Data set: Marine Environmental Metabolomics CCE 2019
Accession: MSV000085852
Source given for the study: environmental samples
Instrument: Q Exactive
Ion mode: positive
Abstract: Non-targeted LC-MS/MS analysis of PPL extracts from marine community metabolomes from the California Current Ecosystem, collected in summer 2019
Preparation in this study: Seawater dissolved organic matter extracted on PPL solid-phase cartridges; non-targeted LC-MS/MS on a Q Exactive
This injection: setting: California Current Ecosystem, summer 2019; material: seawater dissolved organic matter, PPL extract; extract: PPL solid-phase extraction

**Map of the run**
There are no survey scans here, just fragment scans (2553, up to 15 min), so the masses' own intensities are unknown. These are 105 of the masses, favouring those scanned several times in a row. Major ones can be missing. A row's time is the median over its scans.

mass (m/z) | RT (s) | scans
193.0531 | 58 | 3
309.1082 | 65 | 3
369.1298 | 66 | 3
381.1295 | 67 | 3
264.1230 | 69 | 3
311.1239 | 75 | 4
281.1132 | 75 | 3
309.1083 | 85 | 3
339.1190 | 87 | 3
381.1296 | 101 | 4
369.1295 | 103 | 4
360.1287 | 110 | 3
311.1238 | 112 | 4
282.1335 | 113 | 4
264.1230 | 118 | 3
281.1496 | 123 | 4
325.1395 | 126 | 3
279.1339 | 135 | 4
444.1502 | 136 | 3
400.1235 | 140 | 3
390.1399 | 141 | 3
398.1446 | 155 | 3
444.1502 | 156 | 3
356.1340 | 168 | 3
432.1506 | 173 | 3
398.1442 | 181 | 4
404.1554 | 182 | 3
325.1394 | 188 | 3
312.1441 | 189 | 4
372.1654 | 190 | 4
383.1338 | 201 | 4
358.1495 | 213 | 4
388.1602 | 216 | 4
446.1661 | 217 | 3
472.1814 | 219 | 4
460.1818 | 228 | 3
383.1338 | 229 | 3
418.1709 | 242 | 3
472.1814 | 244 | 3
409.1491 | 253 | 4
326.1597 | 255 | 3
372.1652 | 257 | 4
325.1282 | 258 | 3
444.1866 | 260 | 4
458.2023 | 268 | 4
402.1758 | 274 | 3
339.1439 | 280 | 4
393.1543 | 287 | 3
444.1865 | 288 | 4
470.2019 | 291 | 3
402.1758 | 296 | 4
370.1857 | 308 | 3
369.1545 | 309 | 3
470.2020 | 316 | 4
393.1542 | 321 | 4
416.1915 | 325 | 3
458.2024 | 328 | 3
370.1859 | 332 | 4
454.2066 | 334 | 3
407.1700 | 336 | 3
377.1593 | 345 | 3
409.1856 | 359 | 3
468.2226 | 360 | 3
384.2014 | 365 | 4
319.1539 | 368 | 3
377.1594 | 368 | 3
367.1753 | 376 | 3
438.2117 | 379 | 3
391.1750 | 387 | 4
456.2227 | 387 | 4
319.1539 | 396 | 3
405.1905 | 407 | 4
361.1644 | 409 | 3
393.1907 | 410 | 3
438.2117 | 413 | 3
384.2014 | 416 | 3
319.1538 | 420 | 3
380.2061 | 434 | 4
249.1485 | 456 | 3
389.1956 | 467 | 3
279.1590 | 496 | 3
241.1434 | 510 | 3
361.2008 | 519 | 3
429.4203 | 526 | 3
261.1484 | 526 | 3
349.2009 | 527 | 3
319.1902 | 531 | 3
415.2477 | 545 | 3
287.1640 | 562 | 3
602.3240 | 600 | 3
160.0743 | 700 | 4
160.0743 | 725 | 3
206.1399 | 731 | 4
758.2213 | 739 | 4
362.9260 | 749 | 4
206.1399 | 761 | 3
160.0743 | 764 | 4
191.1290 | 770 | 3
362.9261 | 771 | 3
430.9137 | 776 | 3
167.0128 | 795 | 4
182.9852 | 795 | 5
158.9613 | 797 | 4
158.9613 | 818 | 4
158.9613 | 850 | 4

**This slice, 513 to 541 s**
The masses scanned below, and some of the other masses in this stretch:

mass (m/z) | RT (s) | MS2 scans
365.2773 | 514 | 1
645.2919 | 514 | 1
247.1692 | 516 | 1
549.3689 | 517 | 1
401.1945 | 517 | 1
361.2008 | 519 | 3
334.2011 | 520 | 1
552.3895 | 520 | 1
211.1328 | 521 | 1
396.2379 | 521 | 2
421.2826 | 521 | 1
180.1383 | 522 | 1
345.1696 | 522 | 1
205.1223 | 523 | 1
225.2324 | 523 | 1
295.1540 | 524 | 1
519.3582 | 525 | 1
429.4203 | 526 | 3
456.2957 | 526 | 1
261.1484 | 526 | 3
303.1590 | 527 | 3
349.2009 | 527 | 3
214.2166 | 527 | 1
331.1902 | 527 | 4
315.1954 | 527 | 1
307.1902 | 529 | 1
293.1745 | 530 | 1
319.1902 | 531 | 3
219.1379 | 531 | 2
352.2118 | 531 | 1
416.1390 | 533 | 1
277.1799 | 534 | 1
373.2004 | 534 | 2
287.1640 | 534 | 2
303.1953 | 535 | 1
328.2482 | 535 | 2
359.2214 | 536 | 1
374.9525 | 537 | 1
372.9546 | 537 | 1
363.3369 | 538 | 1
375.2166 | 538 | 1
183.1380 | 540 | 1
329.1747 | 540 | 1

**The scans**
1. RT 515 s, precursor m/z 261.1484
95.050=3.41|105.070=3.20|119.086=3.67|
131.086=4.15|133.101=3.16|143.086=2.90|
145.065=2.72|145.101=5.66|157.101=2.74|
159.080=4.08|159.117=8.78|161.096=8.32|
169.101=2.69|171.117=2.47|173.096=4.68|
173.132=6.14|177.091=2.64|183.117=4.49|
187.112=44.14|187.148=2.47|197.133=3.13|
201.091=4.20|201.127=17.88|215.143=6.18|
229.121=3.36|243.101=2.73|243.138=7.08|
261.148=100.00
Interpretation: Composition C16H21O3+; not identified further.
Peak formulas, by exact mass:
  261.148 C16H21O3+ precursor
  243.138 C16H19O2+ (loss of H2O)
  215.143 C15H19O+ (loss of CH2O2)
  201.127 C14H17O+ (loss of C2H4O2)
  201.091 C13H13O2+ (loss of C3H8O)
  197.133 C15H17+ (loss of CH2O2 + H2O)
  187.148 C14H19+ (loss of C2H2O3)
  187.112 C13H15O+ (loss of C3H6O2)
  183.117 C14H15+ (loss of C2H6O3)
  177.091 C11H13O2+ (loss of C5H8O)
  173.132 C13H17+ (loss of C3H4O3)
  171.117 C13H15+ (loss of C3H6O3)
  169.101 C13H13+ (loss of C3H8O3)
  161.096 C11H13O+ (loss of C5H8O2)
  159.117 C12H15+ (loss of C4H6O3)
  159.080 C11H11O+ (loss of C5H10O2)
  145.065 C10H9O+ (loss of C6H12O2)
  143.086 C11H11+ (loss of C5H10O3)
  131.086 C10H11+ (loss of C6H10O3)
  119.086 C9H11+ (loss of C7H10O3)
  105.070 C8H9+ (loss of C8H12O3)
  95.050 C6H7O+ (loss of C10H14O2)

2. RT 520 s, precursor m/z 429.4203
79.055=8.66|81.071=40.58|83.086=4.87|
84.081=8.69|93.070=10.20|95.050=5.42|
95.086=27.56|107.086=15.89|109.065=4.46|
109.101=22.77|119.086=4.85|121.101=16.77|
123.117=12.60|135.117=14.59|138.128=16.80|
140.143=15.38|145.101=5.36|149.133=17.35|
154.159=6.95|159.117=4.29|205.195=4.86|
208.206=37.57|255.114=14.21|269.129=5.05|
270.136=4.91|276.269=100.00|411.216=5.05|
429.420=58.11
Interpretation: Tentatively CC(C)=CCNCCCCN(CC=C(C)C)CC1C(C)=CCC2C(C)(C)CCCC12C or a related isomer (C29H52N2, [M+H]+).
Structure candidates for C29H52N2 [M+H]+, most likely first:
  CC(C)=CCNCCCCN(CC=C(C)C)CC1C(C)=CCC2C(C)(C)CCCC12C: 0.19
  CC(C)=CCCC(C)=CCCC(C)=CCNCCCCNCC=C(C)CCC=C(C)C (in silico): 0.10
  something else: 0.71
Peak formulas, by exact mass:
  429.420 C29H53N2+ precursor
  276.269 C19H34N+ (loss of C10H19N)
  208.206 C14H26N+
  205.195 C15H25+
  159.117 C12H15+
  154.159 C10H20N+
  149.133 C11H17+
  140.143 C9H18N+
  138.128 C9H16N+
  135.117 C10H15+
  123.117 C9H15+
  121.101 C9H13+
  119.086 C9H11+
  109.101 C8H13+
  107.086 C8H11+
  95.086 C7H11+
  93.070 C7H9+
  84.081 C5H10N+
  83.086 C6H11+
  81.071 C6H9+
  79.055 C6H7+

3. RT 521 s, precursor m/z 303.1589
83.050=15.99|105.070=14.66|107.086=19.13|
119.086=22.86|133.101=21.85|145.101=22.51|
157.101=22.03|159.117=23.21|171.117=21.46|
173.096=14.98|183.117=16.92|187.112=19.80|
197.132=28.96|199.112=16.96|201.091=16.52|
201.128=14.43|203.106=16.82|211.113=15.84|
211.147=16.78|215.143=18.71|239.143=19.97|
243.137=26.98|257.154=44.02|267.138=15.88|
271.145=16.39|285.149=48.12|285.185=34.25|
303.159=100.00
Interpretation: Composition C18H23O4+; not identified further.
Peak formulas, by exact mass:
  303.159 C18H23O4+ precursor
  285.149 C18H21O3+ (loss of H2O)
  267.138 C18H19O2+ (loss of 2 H2O)
  257.154 C17H21O2+ (loss of CH2O2)
  239.143 C17H19O+ (loss of CH2O2 + H2O)
  215.143 C15H19O+ (loss of C3H4O3)
  211.113 C15H15O+ (loss of C3H8O3)
  201.128 C14H17O+ (loss of C4H6O3)
  201.091 C13H13O2+ (loss of C5H10O2)
  199.112 C14H15O+ (loss of C4H8O3)
  197.132 C15H17+ (loss of C3H6O4)
  187.112 C13H15O+ (loss of C5H8O3)
  183.117 C14H15+ (loss of C4H8O4)
  171.117 C13H15+ (loss of C5H8O4)
  159.117 C12H15+ (loss of C6H8O4)
  119.086 C9H11+ (loss of C9H12O4)
  107.086 C8H11+ (loss of C10H12O4)
  105.070 C8H9+ (loss of C10H14O4)
  83.050 C5H7O+

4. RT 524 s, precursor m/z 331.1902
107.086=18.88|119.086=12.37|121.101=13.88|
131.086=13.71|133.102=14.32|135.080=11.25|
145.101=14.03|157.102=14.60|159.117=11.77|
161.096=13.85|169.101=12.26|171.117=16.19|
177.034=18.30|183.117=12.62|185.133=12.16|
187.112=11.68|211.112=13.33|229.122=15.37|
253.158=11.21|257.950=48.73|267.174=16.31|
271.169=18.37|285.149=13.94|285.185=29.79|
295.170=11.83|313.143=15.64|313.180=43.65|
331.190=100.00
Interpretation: Composition C20H27O4+; not identified further.
Peak formulas, by exact mass:
  331.190 C20H27O4+ precursor
  295.170 C20H23O2+ (loss of 2 H2O)
  285.185 C19H25O2+ (loss of CH2O2)
  285.149 C18H21O3+ (loss of C2H6O)
  271.169 C18H23O2+ (loss of C2H4O2)
  267.174 C19H23O+ (loss of CH2O2 + H2O)
  253.158 C18H21O+ (loss of C2H6O3)
  211.112 C15H15O+ (loss of C5H12O3)
  187.112 C13H15O+ (loss of C7H12O3)
  185.133 C14H17+ (loss of C6H10O4)
  183.117 C14H15+ (loss of C6H12O4)
  171.117 C13H15+ (loss of C7H12O4)
  169.101 C13H13+ (loss of C7H14O4)
  161.096 C11H13O+ (loss of C9H14O3)
  159.117 C12H15+ (loss of C8H12O4)
  135.080 C9H11O+ (loss of C11H16O3)
  131.086 C10H11+
  121.101 C9H13+
  119.086 C9H11+
  107.086 C8H11+

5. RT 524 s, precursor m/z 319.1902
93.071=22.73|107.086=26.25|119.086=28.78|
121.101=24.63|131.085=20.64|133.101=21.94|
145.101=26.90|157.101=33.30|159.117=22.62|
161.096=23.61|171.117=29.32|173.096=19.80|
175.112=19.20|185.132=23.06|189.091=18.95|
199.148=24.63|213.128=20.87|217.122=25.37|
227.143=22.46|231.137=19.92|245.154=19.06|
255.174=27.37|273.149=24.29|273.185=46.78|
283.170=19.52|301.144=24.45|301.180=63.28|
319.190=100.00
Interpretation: Composition C19H27O4+; not identified further.
Peak formulas, by exact mass:
  319.190 C19H27O4+ precursor
  301.180 C19H25O3+ (loss of H2O)
  283.170 C19H23O2+ (loss of 2 H2O)
  273.185 C18H25O2+ (loss of CH2O2)
  273.149 C17H21O3+ (loss of C2H6O)
  255.174 C18H23O+ (loss of CH2O2 + H2O)
  245.154 C16H21O2+ (loss of C3H6O2)
  227.143 C16H19O+ (loss of C3H8O3)
  217.122 C14H17O2+ (loss of C5H10O2)
  213.128 C15H17O+ (loss of C4H10O3)
  199.148 C15H19+ (loss of C4H8O4)
  189.091 C12H13O2+ (loss of C7H14O2)
  185.132 C14H17+ (loss of C5H10O4)
  175.112 C12H15O+ (loss of C7H12O3)
  171.117 C13H15+ (loss of C6H12O4)
  161.096 C11H13O+ (loss of C8H14O3)
  159.117 C12H15+ (loss of C7H12O4)
  131.085 C10H11+ (loss of C9H16O4)
  121.101 C9H13+ (loss of C10H14O4)
  119.086 C9H11+
  107.086 C8H11+
  93.071 C7H9+

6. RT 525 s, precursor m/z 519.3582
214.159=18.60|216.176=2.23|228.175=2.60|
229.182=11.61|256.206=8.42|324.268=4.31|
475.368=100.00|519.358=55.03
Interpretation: Ion C33H47N2O3+, likely [M+H]+ of C33H46N2O3; structure open.
Peak formulas, by exact mass:
  519.358 C33H47N2O3+ precursor
  475.368 C32H47N2O+ (loss of CO2)
  256.206 C18H26N+
  229.182 C16H23N+•
  214.159 C15H20N+

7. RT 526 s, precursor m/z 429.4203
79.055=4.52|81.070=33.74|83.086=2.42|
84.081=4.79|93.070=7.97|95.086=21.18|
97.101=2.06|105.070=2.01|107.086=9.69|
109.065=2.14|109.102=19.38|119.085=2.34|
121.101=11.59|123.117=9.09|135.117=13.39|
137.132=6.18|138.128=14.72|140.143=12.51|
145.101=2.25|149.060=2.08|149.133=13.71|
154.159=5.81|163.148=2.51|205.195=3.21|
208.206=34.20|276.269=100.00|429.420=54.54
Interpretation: Tentatively CC(C)=CCNCCCCN(CC=C(C)C)CC1C(C)=CCC2C(C)(C)CCCC12C or a related isomer (C29H52N2, [M+H]+).
Structure candidates for C29H52N2 [M+H]+, most likely first:
  CC(C)=CCNCCCCN(CC=C(C)C)CC1C(C)=CCC2C(C)(C)CCCC12C: 0.19
  CC(C)=CCCC(C)=CCCC(C)=CCNCCCCNCC=C(C)CCC=C(C)C (in silico): 0.10
  something else: 0.71
Peak formulas, by exact mass:
  429.420 C29H53N2+ precursor
  276.269 C19H34N+ (loss of C10H19N)
  208.206 C14H26N+
  154.159 C10H20N+
  149.133 C11H17+
  140.143 C9H18N+
  138.128 C9H16N+
  137.132 C10H17+
  135.117 C10H15+
  123.117 C9H15+
  121.101 C9H13+
  109.102 C8H13+
  107.086 C8H11+
  95.086 C7H11+
  93.070 C7H9+
  84.081 C5H10N+
  81.070 C6H9+
  79.055 C6H7+

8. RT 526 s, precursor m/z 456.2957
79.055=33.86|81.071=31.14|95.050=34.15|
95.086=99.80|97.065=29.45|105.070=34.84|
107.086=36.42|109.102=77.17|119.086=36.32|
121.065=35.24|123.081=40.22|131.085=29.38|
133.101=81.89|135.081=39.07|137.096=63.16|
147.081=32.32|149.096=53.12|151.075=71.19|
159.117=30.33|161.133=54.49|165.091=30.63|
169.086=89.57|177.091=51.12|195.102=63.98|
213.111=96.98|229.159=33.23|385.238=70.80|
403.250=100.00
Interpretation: Ion C24H42NO7+, likely [M+NH4]+ of C24H38O7; structure open.
Peak formulas, by exact mass:
  403.250 C24H35O5+ (loss of 2 H2O + NH3)
  385.238 C24H33O4+
  229.159 C16H21O+
  195.102 C11H15O3+
  177.091 C11H13O2+
  169.086 C9H13O3+
  165.091 C10H13O2+
  161.133 C12H17+
  159.117 C12H15+
  151.075 C9H11O2+
  149.096 C10H13O+
  147.081 C10H11O+
  137.096 C9H13O+
  135.081 C9H11O+
  131.085 C10H11+
  123.081 C8H11O+
  121.065 C8H9O+
  119.086 C9H11+
  109.102 C8H13+
  107.086 C8H11+
  105.070 C8H9+
  97.065 C6H9O+
  95.086 C7H11+
  95.050 C6H7O+
  81.071 C6H9+
  79.055 C6H7+

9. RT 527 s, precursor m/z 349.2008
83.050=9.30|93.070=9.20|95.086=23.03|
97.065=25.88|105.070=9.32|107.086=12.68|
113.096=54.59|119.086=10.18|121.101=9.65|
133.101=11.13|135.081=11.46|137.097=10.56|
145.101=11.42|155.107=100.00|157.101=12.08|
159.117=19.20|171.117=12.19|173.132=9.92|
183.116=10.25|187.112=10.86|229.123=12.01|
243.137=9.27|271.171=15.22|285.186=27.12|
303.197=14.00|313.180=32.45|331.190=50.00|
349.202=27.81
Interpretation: Ion C20H29O5+, likely [M+H]+ of C20H28O5; structure open.
Peak formulas, by exact mass:
  349.202 C20H29O5+ precursor
  285.186 C19H25O2+ (loss of CH2O2 + H2O)
  271.171 C18H23O2+ (loss of C2H6O3)
  229.123 C15H17O2+ (loss of C5H12O3)
  187.112 C13H15O+ (loss of C7H14O4)
  183.116 C14H15+ (loss of C6H14O5)
  173.132 C13H17+ (loss of C7H12O5)
  171.117 C13H15+ (loss of C7H14O5)
  159.117 C12H15+ (loss of C8H14O5)
  155.107 C9H15O2+ (loss of C11H14O3)
  137.097 C9H13O+
  135.081 C9H11O+
  121.101 C9H13+
  119.086 C9H11+
  113.096 C7H13O+
  107.086 C8H11+
  105.070 C8H9+
  97.065 C6H9O+
  95.086 C7H11+
  93.070 C7H9+
  83.050 C5H7O+

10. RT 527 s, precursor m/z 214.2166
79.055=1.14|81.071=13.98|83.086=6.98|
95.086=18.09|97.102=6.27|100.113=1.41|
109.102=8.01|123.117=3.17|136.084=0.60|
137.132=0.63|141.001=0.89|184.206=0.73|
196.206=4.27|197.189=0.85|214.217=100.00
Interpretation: Ion C13H28NO+, likely [M+H]+ of C13H27NO; structure open.
Structure candidates for C13H27NO [M+H]+, most likely first:
  2-aminotridec-4-en-1-ol, CCCCCCCCC=CCC(N)CO: 0.23
  13-aminotridecan-2-one, CC(=O)CCCCCCCCCCCN: 0.13
  11-(oxiran-2-yl)undecan-1-amine, NCCCCCCCCCCCC1CO1: 0.08
  something else: 0.56
Peak formulas, by exact mass:
  214.217 C13H28NO+ precursor
  196.206 C13H26N+ (loss of H2O)
  184.206 C12H26N+ (loss of CH2O)
  109.102 C8H13+
  100.113 C6H14N+ (loss of C7H14O)
  97.102 C7H13+ (loss of C6H15NO)
  95.086 C7H11+
  83.086 C6H11+ (loss of C7H17NO)
  81.071 C6H9+
  79.055 C6H7+

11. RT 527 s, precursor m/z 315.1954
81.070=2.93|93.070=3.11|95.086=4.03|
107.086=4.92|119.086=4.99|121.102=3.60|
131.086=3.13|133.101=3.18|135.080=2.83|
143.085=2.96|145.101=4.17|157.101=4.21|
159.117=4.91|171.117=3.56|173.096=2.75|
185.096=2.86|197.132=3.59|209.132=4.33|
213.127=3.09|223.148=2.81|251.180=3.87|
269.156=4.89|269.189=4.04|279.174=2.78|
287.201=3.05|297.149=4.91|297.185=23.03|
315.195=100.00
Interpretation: Composition C20H27O3+; not identified further.
Peak formulas, by exact mass:
  315.195 C20H27O3+ precursor
  287.201 C19H27O2+ (loss of CO)
  279.174 C20H23O+ (loss of 2 H2O)
  251.180 C19H23+ (loss of CH2O2 + H2O)
  213.127 C15H17O+ (loss of C5H10O2)
  209.132 C16H17+ (loss of C4H10O3)
  197.132 C15H17+ (loss of C5H10O3)
  185.096 C13H13O+ (loss of C7H14O2)
  171.117 C13H15+ (loss of C7H12O3)
  159.117 C12H15+ (loss of C8H12O3)
  143.085 C11H11+ (loss of C9H16O3)
  135.080 C9H11O+ (loss of C11H16O2)
  131.086 C10H11+ (loss of C10H16O3)
  121.102 C9H13+ (loss of C11H14O3)
  119.086 C9H11+ (loss of C11H16O3)
  107.086 C8H11+
  95.086 C7H11+
  93.070 C7H9+
  81.070 C6H9+

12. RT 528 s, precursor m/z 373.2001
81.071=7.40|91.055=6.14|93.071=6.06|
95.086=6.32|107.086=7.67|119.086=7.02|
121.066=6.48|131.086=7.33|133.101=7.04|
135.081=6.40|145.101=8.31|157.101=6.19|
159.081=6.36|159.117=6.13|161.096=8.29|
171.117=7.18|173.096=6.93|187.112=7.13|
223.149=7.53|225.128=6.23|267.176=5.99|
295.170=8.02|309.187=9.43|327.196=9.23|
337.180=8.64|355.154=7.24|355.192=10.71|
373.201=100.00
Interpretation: Best ion formula, uncertain: C22H29O5+.
Peak formulas, by exact mass:
  373.201 C22H29O5+ precursor
  355.192 C22H27O4+ (loss of H2O)
  337.180 C22H25O3+ (loss of 2 H2O)
  327.196 C21H27O3+ (loss of CH2O2)
  309.187 C21H25O2+ (loss of CH2O2 + H2O)
  295.170 C20H23O2+ (loss of C2H6O3)
  267.176 C19H23O+ (loss of C3H6O4)
  225.128 C16H17O+ (loss of C6H12O4)
  223.149 C17H19+ (loss of C5H10O5)
  187.112 C13H15O+ (loss of C9H14O4)
  171.117 C13H15+
  161.096 C11H13O+
  159.117 C12H15+
  159.081 C11H11O+
  135.081 C9H11O+
  131.086 C10H11+
  121.066 C8H9O+
  119.086 C9H11+
  107.086 C8H11+
  95.086 C7H11+
  93.071 C7H9+
  91.055 C7H7+
  81.071 C6H9+

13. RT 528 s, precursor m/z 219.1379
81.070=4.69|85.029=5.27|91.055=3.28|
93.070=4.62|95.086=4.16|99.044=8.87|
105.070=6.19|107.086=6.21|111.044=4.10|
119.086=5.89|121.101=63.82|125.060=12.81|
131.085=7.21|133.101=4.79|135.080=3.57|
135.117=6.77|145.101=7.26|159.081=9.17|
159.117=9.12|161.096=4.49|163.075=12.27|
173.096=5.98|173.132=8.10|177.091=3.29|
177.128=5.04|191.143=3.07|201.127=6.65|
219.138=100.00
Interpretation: Composition C14H19O2+; not identified further.
Peak formulas, by exact mass:
  219.138 C14H19O2+ precursor
  191.143 C13H19O+ (loss of CO)
  177.128 C12H17O+ (loss of C2H2O)
  177.091 C11H13O2+ (loss of C3H6)
  173.132 C13H17+ (loss of CH2O2)
  163.075 C10H11O2+ (loss of C4H8)
  161.096 C11H13O+ (loss of C3H6O)
  159.117 C12H15+ (loss of C2H4O2)
  159.081 C11H11O+ (loss of C3H8O)
  135.117 C10H15+ (loss of C4H4O2)
  135.080 C9H11O+ (loss of C5H8O)
  131.085 C10H11+ (loss of C4H8O2)
  125.060 C7H9O2+ (loss of C7H10)
  121.101 C9H13+ (loss of C5H6O2)
  119.086 C9H11+ (loss of C5H8O2)
  111.044 C6H7O2+ (loss of C8H12)
  107.086 C8H11+ (loss of C6H8O2)
  105.070 C8H9+ (loss of C6H10O2)
  99.044 C5H7O2+ (loss of C9H12)
  95.086 C7H11+ (loss of C7H8O2)
  93.070 C7H9+ (loss of C7H10O2)
  91.055 C7H7+ (loss of C7H12O2)
  85.029 C4H5O2+ (loss of C10H14)
  81.070 C6H9+ (loss of C8H10O2)

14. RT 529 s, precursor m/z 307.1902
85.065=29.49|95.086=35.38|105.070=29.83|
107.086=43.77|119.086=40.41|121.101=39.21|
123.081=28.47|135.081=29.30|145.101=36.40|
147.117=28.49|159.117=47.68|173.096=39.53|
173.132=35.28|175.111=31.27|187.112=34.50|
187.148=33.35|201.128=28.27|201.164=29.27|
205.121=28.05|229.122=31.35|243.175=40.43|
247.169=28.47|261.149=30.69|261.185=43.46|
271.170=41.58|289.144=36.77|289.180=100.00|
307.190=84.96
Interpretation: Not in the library, but it fragments like parthenolide (C=C1C(=O)OC2C1CCC(C)=CCCC1(C)OC21) offset by +58.0419 = +C3H6O. Likely C18H26O4, observed as [M+H]+. The scaffold is a hypothesis.
Peak formulas, by exact mass:
  307.190 C18H27O4+ precursor
  289.180 C18H25O3+ (loss of H2O)
  271.170 C18H23O2+ (loss of 2 H2O)
  261.185 C17H25O2+ (loss of CH2O2)
  261.149 C16H21O3+ (loss of C2H6O)
  243.175 C17H23O+ (loss of CH2O2 + H2O)
  229.122 C15H17O2+
  201.128 C14H17O+ (loss of C4H10O3)
  187.148 C14H19+ (loss of C4H8O4)
  187.112 C13H15O+ (loss of C5H12O3)
  175.111 C12H15O+ (loss of C6H12O3)
  159.117 C12H15+ (loss of C6H12O4)
  147.117 C11H15+ (loss of C7H12O4)
  123.081 C8H11O+ (loss of C10H16O3)
  121.101 C9H13+ (loss of C9H14O4)
  119.086 C9H11+ (loss of C9H16O4)
  107.086 C8H11+
  105.070 C8H9+
  95.086 C7H11+

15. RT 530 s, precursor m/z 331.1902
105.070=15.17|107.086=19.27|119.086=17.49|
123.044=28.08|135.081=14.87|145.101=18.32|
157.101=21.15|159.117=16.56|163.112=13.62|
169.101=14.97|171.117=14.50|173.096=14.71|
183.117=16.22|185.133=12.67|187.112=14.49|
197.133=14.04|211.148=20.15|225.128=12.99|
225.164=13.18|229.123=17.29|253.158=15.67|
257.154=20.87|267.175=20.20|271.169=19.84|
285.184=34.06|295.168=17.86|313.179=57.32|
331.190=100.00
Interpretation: Composition C20H27O4+; not identified further.
Peak formulas, by exact mass:
  331.190 C20H27O4+ precursor
  271.169 C18H23O2+ (loss of C2H4O2)
  267.175 C19H23O+ (loss of CH2O2 + H2O)
  257.154 C17H21O2+ (loss of C3H6O2)
  229.123 C15H17O2+ (loss of C5H10O2)
  225.164 C17H21+ (loss of C3H6O4)
  225.128 C16H17O+ (loss of C4H10O3)
  197.133 C15H17+ (loss of C5H10O4)
  187.112 C13H15O+ (loss of C7H12O3)
  185.133 C14H17+ (loss of C6H10O4)
  183.117 C14H15+ (loss of C6H12O4)
  171.117 C13H15+ (loss of C7H12O4)
  169.101 C13H13+ (loss of C7H14O4)
  163.112 C11H15O+ (loss of C9H12O3)
  159.117 C12H15+ (loss of C8H12O4)
  135.081 C9H11O+ (loss of C11H16O3)
  123.044 C7H7O2+
  119.086 C9H11+
  107.086 C8H11+
  105.070 C8H9+

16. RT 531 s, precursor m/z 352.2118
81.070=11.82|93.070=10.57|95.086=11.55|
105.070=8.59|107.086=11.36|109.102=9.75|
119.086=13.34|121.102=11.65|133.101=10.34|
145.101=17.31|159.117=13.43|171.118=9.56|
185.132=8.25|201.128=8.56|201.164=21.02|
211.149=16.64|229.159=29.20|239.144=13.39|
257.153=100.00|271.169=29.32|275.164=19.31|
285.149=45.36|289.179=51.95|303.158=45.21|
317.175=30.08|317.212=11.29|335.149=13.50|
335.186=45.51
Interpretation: Ion C19H30NO5+, likely [M+NH4]+ of C19H26O5; structure open.
Peak formulas, by exact mass:
  335.186 C19H27O5+ (loss of NH3)
  317.175 C19H25O4+ (loss of H2O + NH3)
  285.149 C18H21O3+
  275.164 C17H23O3+ (loss of C2H7NO2)
  271.169 C18H23O2+
  257.153 C17H21O2+
  239.144 C17H19O+
  229.159 C16H21O+ (loss of C3H9NO4)
  211.149 C16H19+
  201.164 C15H21+ (loss of C4H9NO5)
  201.128 C14H17O+ (loss of C5H13NO4)
  185.132 C14H17+ (loss of C5H13NO5)
  171.118 C13H15+ (loss of C6H15NO5)
  159.117 C12H15+ (loss of C7H15NO5)
  121.102 C9H13+
  119.086 C9H11+
  109.102 C8H13+
  107.086 C8H11+
  105.070 C8H9+
  95.086 C7H11+
  93.070 C7H9+
  81.070 C6H9+

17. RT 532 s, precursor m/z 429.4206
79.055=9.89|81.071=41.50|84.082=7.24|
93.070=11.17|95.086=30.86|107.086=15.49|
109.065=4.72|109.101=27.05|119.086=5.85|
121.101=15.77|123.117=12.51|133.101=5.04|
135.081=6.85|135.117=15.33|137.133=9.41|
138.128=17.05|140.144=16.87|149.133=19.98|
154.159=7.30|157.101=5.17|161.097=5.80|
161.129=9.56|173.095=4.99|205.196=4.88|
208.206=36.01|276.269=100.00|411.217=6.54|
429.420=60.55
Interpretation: Tentatively CC(C)=CCNCCCCN(CC=C(C)C)CC1C(C)=CCC2C(C)(C)CCCC12C or a related isomer (C29H52N2, [M+H]+).
Structure candidates for C29H52N2 [M+H]+, most likely first:
  CC(C)=CCNCCCCN(CC=C(C)C)CC1C(C)=CCC2C(C)(C)CCCC12C: 0.19
  CC(C)=CCCC(C)=CCCC(C)=CCNCCCCNCC=C(C)CCC=C(C)C (in silico): 0.10
  something else: 0.71
Peak formulas, by exact mass:
  429.420 C29H53N2+ precursor
  276.269 C19H34N+ (loss of C10H19N)
  208.206 C14H26N+
  205.196 C15H25+
  154.159 C10H20N+
  149.133 C11H17+
  140.144 C9H18N+
  138.128 C9H16N+
  137.133 C10H17+
  135.117 C10H15+
  123.117 C9H15+
  121.101 C9H13+
  119.086 C9H11+
  109.101 C8H13+
  107.086 C8H11+
  95.086 C7H11+
  93.070 C7H9+
  84.082 C5H10N+
  81.071 C6H9+
  79.055 C6H7+

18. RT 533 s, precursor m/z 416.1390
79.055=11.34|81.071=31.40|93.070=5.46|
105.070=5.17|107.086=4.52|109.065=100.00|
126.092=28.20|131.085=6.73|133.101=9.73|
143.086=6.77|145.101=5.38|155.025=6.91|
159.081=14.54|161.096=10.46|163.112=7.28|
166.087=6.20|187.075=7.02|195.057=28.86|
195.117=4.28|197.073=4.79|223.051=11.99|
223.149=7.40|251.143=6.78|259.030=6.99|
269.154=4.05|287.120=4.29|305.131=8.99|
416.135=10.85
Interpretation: Best ion formula, uncertain: C20H28Cl2NO4+.
Peak formulas, by exact mass:
  305.131 C18H22ClO2+ (loss of C2H6ClNO2)
  287.120 C18H20ClO+
  269.154 C18H21O2+
  259.030 C12H13Cl2O2+ (loss of C8H15NO2)
  251.143 C18H19O+
  223.149 C17H19+
  197.073 C11H14ClO+
  195.117 C15H15+
  195.057 C11H12ClO+
  187.075 C12H11O2+
  166.087 C9H12NO2+
  163.112 C11H15O+
  161.096 C11H13O+
  159.081 C11H11O+
  155.025 C8H8ClO+
  143.086 C11H11+
  131.085 C10H11+
  126.092 C7H12NO+
  109.065 C7H9O+
  107.086 C8H11+
  105.070 C8H9+
  93.070 C7H9+
  81.071 C6H9+
  79.055 C6H7+

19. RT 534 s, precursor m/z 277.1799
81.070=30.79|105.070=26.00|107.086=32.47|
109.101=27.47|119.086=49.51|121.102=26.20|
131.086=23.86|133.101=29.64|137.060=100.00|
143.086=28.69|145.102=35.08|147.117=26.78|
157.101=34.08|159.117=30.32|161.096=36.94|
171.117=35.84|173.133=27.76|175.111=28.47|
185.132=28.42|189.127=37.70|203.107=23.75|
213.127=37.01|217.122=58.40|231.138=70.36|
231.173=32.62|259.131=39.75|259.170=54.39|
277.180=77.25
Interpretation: Composition C17H25O3+; not identified further.
Peak formulas, by exact mass:
  277.180 C17H25O3+ precursor
  259.170 C17H23O2+ (loss of H2O)
  231.138 C15H19O2+ (loss of C2H6O)
  217.122 C14H17O2+ (loss of C3H8O)
  203.107 C13H15O2+ (loss of C4H10O)
  189.127 C13H17O+ (loss of C4H8O2)
  185.132 C14H17+ (loss of C3H8O3)
  173.133 C13H17+ (loss of C4H8O3)
  171.117 C13H15+ (loss of C4H10O3)
  161.096 C11H13O+ (loss of C6H12O2)
  159.117 C12H15+ (loss of C5H10O3)
  147.117 C11H15+ (loss of C6H10O3)
  143.086 C11H11+ (loss of C6H14O3)
  137.060 C8H9O2+ (loss of C9H16O)
  131.086 C10H11+ (loss of C7H14O3)
  121.102 C9H13+ (loss of C8H12O3)
  119.086 C9H11+ (loss of C8H14O3)
  109.101 C8H13+ (loss of C9H12O3)
  107.086 C8H11+ (loss of C9H14O3)
  105.070 C8H9+ (loss of C9H16O3)
  81.070 C6H9+ (loss of C11H16O3)

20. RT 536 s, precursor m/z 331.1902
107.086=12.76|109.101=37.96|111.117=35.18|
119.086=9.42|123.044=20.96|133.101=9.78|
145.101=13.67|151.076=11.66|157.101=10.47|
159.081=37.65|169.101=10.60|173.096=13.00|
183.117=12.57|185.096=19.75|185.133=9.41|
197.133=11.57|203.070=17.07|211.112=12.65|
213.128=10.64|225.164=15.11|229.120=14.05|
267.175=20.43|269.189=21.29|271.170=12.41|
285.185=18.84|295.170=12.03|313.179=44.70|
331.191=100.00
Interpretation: Composition C20H27O4+; not identified further.
Peak formulas, by exact mass:
  331.191 C20H27O4+ precursor
  295.170 C20H23O2+ (loss of 2 H2O)
  285.185 C19H25O2+ (loss of CH2O2)
  271.170 C18H23O2+ (loss of C2H4O2)
  267.175 C19H23O+ (loss of CH2O2 + H2O)
  225.164 C17H21+ (loss of C3H6O4)
  213.128 C15H17O+ (loss of C5H10O3)
  211.112 C15H15O+ (loss of C5H12O3)
  203.070 C12H11O3+ (loss of C8H16O)
  197.133 C15H17+ (loss of C5H10O4)
  185.133 C14H17+ (loss of C6H10O4)
  185.096 C13H13O+ (loss of C7H14O3)
  183.117 C14H15+ (loss of C6H12O4)
  169.101 C13H13+ (loss of C7H14O4)
  159.081 C11H11O+ (loss of C9H16O3)
  151.076 C9H11O2+ (loss of C11H16O2)
  123.044 C7H7O2+
  119.086 C9H11+
  111.117 C8H15+
  109.101 C8H13+
  107.086 C8H11+

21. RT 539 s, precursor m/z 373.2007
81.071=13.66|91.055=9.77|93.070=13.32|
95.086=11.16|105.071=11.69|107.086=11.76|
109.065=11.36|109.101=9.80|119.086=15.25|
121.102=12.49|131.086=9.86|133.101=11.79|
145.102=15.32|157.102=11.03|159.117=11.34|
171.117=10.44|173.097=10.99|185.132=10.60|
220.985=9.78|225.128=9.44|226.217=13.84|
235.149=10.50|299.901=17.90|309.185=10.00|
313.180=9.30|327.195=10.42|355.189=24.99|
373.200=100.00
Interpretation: Composition C22H29O5+; not identified further.
Peak formulas, by exact mass:
  373.200 C22H29O5+ precursor
  313.180 C20H25O3+ (loss of C2H4O2)
  309.185 C21H25O2+ (loss of CH2O2 + H2O)
  235.149 C18H19+ (loss of C4H10O5)
  225.128 C16H17O+ (loss of C6H12O4)
  185.132 C14H17+ (loss of C8H12O5)
  171.117 C13H15+
  159.117 C12H15+
  131.086 C10H11+
  121.102 C9H13+
  119.086 C9H11+
  109.101 C8H13+
  109.065 C7H9O+
  107.086 C8H11+
  105.071 C8H9+
  95.086 C7H11+
  93.070 C7H9+
  91.055 C7H7+
  81.071 C6H9+

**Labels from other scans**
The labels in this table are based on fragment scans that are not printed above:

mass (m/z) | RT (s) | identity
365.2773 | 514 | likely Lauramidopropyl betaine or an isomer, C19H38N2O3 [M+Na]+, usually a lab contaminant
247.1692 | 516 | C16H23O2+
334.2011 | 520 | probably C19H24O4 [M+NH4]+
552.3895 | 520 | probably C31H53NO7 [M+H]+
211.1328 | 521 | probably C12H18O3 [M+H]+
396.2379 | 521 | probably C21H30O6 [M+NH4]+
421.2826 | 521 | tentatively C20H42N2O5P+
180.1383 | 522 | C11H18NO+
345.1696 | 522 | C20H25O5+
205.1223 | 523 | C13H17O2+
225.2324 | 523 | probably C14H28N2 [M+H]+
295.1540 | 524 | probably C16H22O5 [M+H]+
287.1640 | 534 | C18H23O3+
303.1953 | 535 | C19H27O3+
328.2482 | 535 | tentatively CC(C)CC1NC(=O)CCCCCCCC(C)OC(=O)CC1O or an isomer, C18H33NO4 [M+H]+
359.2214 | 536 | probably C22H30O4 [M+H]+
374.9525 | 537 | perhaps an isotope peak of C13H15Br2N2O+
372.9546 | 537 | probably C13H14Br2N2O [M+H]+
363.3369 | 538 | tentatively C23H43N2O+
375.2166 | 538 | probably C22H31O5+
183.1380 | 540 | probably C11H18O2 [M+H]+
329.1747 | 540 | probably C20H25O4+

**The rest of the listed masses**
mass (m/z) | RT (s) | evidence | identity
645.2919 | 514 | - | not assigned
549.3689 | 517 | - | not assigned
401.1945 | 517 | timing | probably [M+Na]+ of the molecule that gives 396.2379 (C21H30O6)
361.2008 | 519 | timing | probably [M+H-H2O]+ of the molecule that gives 396.2379 (C21H30O6)
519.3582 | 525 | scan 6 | probably C33H46N2O3 [M+H]+
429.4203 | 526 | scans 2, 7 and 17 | tentatively CC(C)=CCNCCCCN(CC=C(C)C)CC1C(C)=CCC2C(C)(C)CCCC12C or an isomer, C29H52N2 [M+H]+
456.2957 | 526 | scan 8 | probably C24H38O7 [M+NH4]+
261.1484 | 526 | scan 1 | C16H21O3+
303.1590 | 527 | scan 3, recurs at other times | C18H23O4+ (perhaps background, or a peak's tail)
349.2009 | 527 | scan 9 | probably C20H28O5 [M+H]+
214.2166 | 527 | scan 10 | probably C13H27NO [M+H]+
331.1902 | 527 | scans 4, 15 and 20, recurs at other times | C20H27O4+ (perhaps background, or a peak's tail)
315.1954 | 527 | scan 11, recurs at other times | C20H27O3+ (perhaps background, or a peak's tail)
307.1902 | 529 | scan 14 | probably C18H26O4 [M+H]+
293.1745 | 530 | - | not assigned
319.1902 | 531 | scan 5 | C19H27O4+
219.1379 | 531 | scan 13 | C14H19O2+
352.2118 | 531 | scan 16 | probably C19H26O5 [M+NH4]+
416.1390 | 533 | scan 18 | tentatively C20H28Cl2NO4+
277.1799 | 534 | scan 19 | C17H25O3+
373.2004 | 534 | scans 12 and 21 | tentatively C22H29O5+

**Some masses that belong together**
- At 521 s, 3 masses probably come from one molecule, C21H30O6: 396.2379 [M+NH4]+, 401.1945 [M+Na]+ and 361.2008 [M+H-H2O]+.